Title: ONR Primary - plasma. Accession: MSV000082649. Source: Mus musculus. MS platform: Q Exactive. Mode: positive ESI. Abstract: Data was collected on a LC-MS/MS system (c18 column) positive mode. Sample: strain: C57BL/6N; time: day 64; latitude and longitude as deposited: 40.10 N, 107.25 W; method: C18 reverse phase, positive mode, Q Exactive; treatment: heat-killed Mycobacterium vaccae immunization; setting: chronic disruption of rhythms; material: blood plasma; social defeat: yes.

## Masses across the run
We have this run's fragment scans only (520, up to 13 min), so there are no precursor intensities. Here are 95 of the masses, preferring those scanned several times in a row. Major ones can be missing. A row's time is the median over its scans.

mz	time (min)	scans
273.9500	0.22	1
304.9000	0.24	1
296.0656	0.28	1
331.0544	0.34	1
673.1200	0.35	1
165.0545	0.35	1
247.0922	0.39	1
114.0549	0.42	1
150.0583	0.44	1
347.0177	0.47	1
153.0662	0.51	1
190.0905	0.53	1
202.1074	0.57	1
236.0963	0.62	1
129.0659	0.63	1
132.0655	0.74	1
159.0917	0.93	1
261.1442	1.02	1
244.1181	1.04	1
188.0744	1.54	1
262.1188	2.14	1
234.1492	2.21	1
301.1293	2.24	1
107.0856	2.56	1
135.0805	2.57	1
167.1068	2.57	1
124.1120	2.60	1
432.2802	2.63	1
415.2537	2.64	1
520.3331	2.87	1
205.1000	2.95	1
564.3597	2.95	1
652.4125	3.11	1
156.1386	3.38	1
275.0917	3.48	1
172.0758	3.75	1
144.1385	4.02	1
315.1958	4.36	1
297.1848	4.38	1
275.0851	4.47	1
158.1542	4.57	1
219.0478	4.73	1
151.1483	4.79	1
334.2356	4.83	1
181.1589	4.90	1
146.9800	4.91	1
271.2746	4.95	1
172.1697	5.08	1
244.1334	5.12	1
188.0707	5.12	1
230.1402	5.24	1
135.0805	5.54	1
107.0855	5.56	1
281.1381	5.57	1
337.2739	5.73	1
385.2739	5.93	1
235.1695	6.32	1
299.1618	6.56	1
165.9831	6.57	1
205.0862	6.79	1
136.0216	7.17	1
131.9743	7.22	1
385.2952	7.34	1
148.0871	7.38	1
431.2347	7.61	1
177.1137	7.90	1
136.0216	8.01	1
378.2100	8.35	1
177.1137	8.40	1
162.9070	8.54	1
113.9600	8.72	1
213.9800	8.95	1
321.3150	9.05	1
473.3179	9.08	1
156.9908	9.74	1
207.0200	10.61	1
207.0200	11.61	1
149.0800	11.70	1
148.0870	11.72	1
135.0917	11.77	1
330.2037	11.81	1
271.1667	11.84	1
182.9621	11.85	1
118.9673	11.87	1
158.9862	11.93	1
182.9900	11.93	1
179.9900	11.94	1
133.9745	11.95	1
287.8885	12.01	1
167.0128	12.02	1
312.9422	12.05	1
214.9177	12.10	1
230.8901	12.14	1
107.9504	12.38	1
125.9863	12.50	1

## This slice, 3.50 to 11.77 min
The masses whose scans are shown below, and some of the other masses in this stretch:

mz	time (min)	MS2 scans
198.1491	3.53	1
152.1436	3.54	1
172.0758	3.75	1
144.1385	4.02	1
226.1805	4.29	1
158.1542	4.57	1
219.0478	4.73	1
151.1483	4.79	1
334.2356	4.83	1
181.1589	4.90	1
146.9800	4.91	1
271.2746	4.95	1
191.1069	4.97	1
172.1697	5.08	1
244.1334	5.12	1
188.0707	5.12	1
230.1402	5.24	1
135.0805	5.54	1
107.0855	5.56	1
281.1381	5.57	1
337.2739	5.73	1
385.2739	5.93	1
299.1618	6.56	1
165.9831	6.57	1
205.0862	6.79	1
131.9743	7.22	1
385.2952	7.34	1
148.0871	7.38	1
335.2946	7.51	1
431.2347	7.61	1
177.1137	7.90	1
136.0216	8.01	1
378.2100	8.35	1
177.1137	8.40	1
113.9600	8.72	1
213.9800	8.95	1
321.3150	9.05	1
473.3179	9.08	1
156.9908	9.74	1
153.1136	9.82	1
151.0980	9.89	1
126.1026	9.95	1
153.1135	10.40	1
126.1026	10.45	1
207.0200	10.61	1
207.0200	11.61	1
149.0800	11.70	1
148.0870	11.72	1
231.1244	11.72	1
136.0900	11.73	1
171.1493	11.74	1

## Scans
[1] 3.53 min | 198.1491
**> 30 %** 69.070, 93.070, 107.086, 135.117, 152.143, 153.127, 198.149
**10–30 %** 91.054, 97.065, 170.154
The ion is C11H20NO2+.
Peak formulas, by exact mass:
198.149 = C11H20NO2+ (precursor)
170.154 = C10H20NO+ (CO lost)
153.127 = C10H17O+ (CH3NO lost)
152.143 = C10H18N+ (CH2O2 lost)
135.117 = C10H15+ (CH5NO2 lost)
107.086 = C8H11+ (C3H9NO2 lost)
97.065 = C6H9O+
93.070 = C7H9+
91.054 = C7H7+
69.070 = C5H9+

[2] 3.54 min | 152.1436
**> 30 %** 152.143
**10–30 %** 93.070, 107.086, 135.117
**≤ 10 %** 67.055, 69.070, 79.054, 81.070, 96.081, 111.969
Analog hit: Citronellic acid | CC(C)=CCCC(C)CC(=O)O | [M+H-H2O]+ | delta -0.9840 | +HN -O. That gives C10H18N+. Most simply O replaced by NH (such as acid to amide), position undetermined. Treat the relationship as a lead only.
Peak formulas, by exact mass:
152.143 = C10H18N+ (precursor)
135.117 = C10H15+ (NH3 lost)
107.086 = C8H11+ (C2H7N lost)
96.081 = C6H10N+ (C4H8 lost)
93.070 = C7H9+ (C3H9N lost)
81.070 = C6H9+ (C4H9N lost)
79.054 = C6H7+ (C4H11N lost)
69.070 = C5H9+ (C5H9N lost)
67.055 = C5H7+ (C5H11N lost)

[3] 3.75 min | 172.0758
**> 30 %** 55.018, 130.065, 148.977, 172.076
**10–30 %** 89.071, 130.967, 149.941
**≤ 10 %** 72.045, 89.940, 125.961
Tentatively Indole-3-propionic acid, O=C(O)CCc1c[nH]c2ccccc12 (C11H11NO2, [M+H-H2O]+). Likely class: Indoles and derivatives.
Possible structures for C11H11NO2 [M+H-H2O]+ (probability):
Indole-3-propionic acid, O=C(O)CCc1c[nH]c2ccccc12, p=0.55
other, p=0.45
Peak formulas, by exact mass:
172.076 = C11H10NO+ (precursor)
130.065 = C9H8N+ (C2H2O lost)
72.045 = C3H6NO+
55.018 = C3H3O+

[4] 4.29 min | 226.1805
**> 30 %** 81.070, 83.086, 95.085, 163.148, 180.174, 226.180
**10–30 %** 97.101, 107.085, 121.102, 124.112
The ion is C13H24NO2+.
Possible structures (probability):
13-amino-13-oxotridecanoic acid, NC(=O)CCCCCCCCCCCC(=O)O as [M+H-H2O]+ (in silico), p=0.09
azacyclotetradecane-2,14-dione, O=C1CCCCCCCCCCCC(=O)N1 as [M+H]+, p=0.03
12-(methylamino)-12-oxododecanoic acid, CNC(=O)CCCCCCCCCCC(=O)O as [M+H-H2O]+, p=0.03
other, p=0.85
Peak formulas, by exact mass:
226.180 = C13H24NO2+ (precursor)
180.174 = C12H22N+ (CH2O2 lost)
163.148 = C12H19+ (CH5NO2 lost)
124.112 = C8H14N+
121.102 = C9H13+
107.085 = C8H11+
97.101 = C7H13+
95.085 = C7H11+
83.086 = C6H11+
81.070 = C6H9+

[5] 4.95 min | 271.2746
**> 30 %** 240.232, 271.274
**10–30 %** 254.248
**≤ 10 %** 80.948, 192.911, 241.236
Likely formula C16H34N2O ([M+H]+, ion C16H35N2O+).
Peak formulas, by exact mass:
271.274 = C16H35N2O+ (precursor)
254.248 = C16H32NO+ (NH3 lost)
240.232 = C15H30NO+ (CH5N lost)

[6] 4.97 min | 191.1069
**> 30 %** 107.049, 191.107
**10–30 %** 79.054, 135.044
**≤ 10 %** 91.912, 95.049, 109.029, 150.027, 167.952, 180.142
The ion is C12H15O2+.
Peak formulas, by exact mass:
191.107 = C12H15O2+ (precursor)
135.044 = C8H7O2+ (C4H8 lost)
109.029 = C6H5O2+ (C6H10 lost)
107.049 = C7H7O+ (C5H8O lost)
95.049 = C6H7O+ (C6H8O lost)
79.054 = C6H7+

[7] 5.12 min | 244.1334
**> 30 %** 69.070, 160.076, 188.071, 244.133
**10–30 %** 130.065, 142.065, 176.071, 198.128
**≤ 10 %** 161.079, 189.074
Likely formula C15H17NO2 ([M+H]+, ion C15H18NO2+). Likely class: Indoles and derivatives.
Possible structures for C15H17NO2 [M+H]+ (probability):
Monaprenylindole A, CC(C)=CCc1ccc2c(CC(=O)O)c[nH]c2c1, p=0.10
CC(C)=CCOC(=O)Cc1c[nH]c2ccccc12 (in silico), p=0.06
other, p=0.84
Peak formulas, by exact mass:
244.133 = C15H18NO2+ (precursor)
198.128 = C14H16N+ (CH2O2 lost)
188.071 = C11H10NO2+ (C4H8 lost)
176.071 = C10H10NO2+ (C5H8 lost)
160.076 = C10H10NO+ (C5H8O lost)
142.065 = C10H8N+
130.065 = C9H8N+
69.070 = C5H9+

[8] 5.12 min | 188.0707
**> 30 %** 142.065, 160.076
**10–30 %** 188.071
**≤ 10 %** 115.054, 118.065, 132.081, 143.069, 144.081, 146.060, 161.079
The ion is C11H10NO2+.
Peak formulas, by exact mass:
188.071 = C11H10NO2+ (precursor)
160.076 = C10H10NO+ (CO lost)
142.065 = C10H8N+ (CH2O2 lost)
132.081 = C9H10N+ (C2O2 lost)

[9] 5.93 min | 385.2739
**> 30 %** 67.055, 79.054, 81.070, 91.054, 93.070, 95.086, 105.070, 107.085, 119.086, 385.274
The ion is C25H37O3+.
Peak formulas, by exact mass:
385.274 = C25H37O3+ (precursor)
119.086 = C9H11+
107.085 = C8H11+
105.070 = C8H9+
95.086 = C7H11+
93.070 = C7H9+
91.054 = C7H7+
81.070 = C6H9+
79.054 = C6H7+
67.055 = C5H7+

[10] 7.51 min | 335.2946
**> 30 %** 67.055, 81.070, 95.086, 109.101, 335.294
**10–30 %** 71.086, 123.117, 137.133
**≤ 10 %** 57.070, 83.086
The ion is C22H39O2+. Likely class: Fatty Acyls.
Peak formulas, by exact mass:
335.294 = C22H39O2+ (precursor)
137.133 = C10H17+
123.117 = C9H15+
109.101 = C8H13+
95.086 = C7H11+
83.086 = C6H11+
81.070 = C6H9+
71.086 = C5H11+
67.055 = C5H7+
57.070 = C4H9+

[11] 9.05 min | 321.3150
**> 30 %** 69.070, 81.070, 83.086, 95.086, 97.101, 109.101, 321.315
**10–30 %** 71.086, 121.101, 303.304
The ion is C22H41O+. Likely class: Fatty Acyls.
Peak formulas, by exact mass:
321.315 = C22H41O+ (precursor)
303.304 = C22H39+ (H2O lost)
121.101 = C9H13+
109.101 = C8H13+
97.101 = C7H13+
95.086 = C7H11+
83.086 = C6H11+
81.070 = C6H9+
71.086 = C5H11+
69.070 = C5H9+

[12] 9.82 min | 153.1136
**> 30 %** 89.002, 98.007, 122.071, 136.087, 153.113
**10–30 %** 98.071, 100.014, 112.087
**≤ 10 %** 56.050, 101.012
Tentative composition C7H13N4+. This spectrum alone may not be enough to confirm it.
Peak formulas, by exact mass:
153.113 = C7H13N4+ (precursor)
136.087 = C7H10N3+ (NH3 lost)
122.071 = C6H8N3+ (CH5N lost)
112.087 = C5H10N3+ (C2H3N lost)
98.071 = C4H8N3+ (C3H5N lost)
56.050 = C3H6N+ (C4H7N3 lost)

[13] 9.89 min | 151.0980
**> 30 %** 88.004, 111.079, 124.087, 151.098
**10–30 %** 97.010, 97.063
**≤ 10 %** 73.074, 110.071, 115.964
Likely formula C7H10N4 ([M+H]+, ion C7H11N4+).
Peak formulas, by exact mass:
151.098 = C7H11N4+ (precursor)
124.087 = C6H10N3+ (HCN lost)
110.071 = C5H8N3+ (C2H3N lost)

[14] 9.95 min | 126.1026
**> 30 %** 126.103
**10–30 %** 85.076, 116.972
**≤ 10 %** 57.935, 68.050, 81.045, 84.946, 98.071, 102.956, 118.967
The ion is C6H12N3+.
Peak formulas, by exact mass:
126.103 = C6H12N3+ (precursor)
98.071 = C4H8N3+ (C2H4 lost)
85.076 = C4H9N2+ (C2H3N lost)
81.045 = C4H5N2+ (C2H7N lost)
68.050 = C4H6N+ (C2H6N2 lost)

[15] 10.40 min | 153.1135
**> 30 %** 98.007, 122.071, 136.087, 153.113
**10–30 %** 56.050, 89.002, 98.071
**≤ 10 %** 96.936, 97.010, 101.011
Likely formula C7H12N4 ([M+H]+, ion C7H13N4+).
Peak formulas, by exact mass:
153.113 = C7H13N4+ (precursor)
136.087 = C7H10N3+ (NH3 lost)
122.071 = C6H8N3+ (CH5N lost)
98.071 = C4H8N3+ (C3H5N lost)
56.050 = C3H6N+ (C4H7N3 lost)

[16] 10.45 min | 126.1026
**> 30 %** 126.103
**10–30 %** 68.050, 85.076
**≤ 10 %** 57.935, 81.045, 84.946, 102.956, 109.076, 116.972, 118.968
The ion is C6H12N3+.
Peak formulas, by exact mass:
126.103 = C6H12N3+ (precursor)
109.076 = C6H9N2+ (NH3 lost)
85.076 = C4H9N2+ (C2H3N lost)
81.045 = C4H5N2+ (C2H7N lost)
68.050 = C4H6N+ (C2H6N2 lost)

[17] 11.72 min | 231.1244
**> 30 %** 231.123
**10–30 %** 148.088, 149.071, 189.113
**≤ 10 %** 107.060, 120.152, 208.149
Likely formula C12H14N4O ([M+H]+, ion C12H15N4O+).
Peak formulas, by exact mass:
231.123 = C12H15N4O+ (precursor)
189.113 = C10H13N4+ (C2H2O lost)
149.071 = C8H9N2O+ (C4H6N2 lost)
148.088 = C8H10N3+ (C4H5NO lost)
107.060 = C6H7N2+

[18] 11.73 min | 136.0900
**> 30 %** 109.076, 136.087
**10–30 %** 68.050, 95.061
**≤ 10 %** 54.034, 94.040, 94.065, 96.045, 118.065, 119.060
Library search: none. Formula: undetermined.

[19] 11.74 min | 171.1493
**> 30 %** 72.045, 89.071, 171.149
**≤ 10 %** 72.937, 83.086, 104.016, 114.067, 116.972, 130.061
Tentatively 3-Cyclohexyl-1,1-dimethylurea, CN(C)C(=O)NC1CCCCC1 (C9H18N2O, [M+H]+).
Possible structures for C9H18N2O [M+H]+ (probability):
3-Cyclohexyl-1,1-dimethylurea, CN(C)C(=O)NC1CCCCC1, p=0.57
other, p=0.43
Peak formulas, by exact mass:
171.149 = C9H19N2O+ (precursor)
89.071 = C3H9N2O+ (C6H10 lost)
83.086 = C6H11+ (C3H8N2O lost)
72.045 = C3H6NO+ (C6H13N lost)

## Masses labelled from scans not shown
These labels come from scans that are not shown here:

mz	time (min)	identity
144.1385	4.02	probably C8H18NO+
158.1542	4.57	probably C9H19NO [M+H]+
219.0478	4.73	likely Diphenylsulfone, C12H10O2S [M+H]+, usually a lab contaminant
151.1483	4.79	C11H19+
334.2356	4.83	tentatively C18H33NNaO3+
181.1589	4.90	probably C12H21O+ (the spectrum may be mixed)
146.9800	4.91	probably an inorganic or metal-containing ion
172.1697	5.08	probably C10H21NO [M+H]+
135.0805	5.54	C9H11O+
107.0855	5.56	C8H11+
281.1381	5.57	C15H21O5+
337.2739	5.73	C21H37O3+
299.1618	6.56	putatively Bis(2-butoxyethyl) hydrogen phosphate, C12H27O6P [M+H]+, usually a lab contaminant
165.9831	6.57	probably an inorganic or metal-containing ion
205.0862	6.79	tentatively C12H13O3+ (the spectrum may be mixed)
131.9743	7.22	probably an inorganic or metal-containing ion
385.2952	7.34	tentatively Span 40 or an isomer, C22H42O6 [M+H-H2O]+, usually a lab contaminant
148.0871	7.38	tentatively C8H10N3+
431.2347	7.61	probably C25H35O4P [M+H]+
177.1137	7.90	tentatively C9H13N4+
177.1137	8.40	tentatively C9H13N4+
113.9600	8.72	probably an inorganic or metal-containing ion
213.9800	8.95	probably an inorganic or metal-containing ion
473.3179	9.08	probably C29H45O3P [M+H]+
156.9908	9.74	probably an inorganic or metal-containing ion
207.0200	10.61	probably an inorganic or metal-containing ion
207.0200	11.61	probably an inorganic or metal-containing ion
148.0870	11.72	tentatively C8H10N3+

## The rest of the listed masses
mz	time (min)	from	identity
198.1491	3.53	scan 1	C11H20NO2+
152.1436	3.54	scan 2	C10H18N+
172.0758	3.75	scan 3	tentatively Indole-3-propionic acid, C11H11NO2 [M+H-H2O]+
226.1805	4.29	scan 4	C13H24NO2+
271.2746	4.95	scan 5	probably C16H34N2O [M+H]+
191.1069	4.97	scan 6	C12H15O2+
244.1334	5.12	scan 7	probably C15H17NO2 [M+H]+
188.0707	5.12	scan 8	C11H10NO2+
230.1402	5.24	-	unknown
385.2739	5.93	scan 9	C25H37O3+
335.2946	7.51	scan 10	C22H39O2+
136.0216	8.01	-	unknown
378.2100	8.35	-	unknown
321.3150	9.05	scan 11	C22H41O+
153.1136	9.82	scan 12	tentatively C7H13N4+
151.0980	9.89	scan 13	probably C7H10N4 [M+H]+
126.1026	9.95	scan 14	C6H12N3+
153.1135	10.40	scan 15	probably C7H12N4 [M+H]+
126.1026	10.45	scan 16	C6H12N3+
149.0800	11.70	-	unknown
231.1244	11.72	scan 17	probably C12H14N4O [M+H]+
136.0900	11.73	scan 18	unknown
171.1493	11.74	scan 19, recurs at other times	tentatively 3-Cyclohexyl-1,1-dimethylurea, C9H18N2O [M+H]+ (perhaps background, or a peak's tail)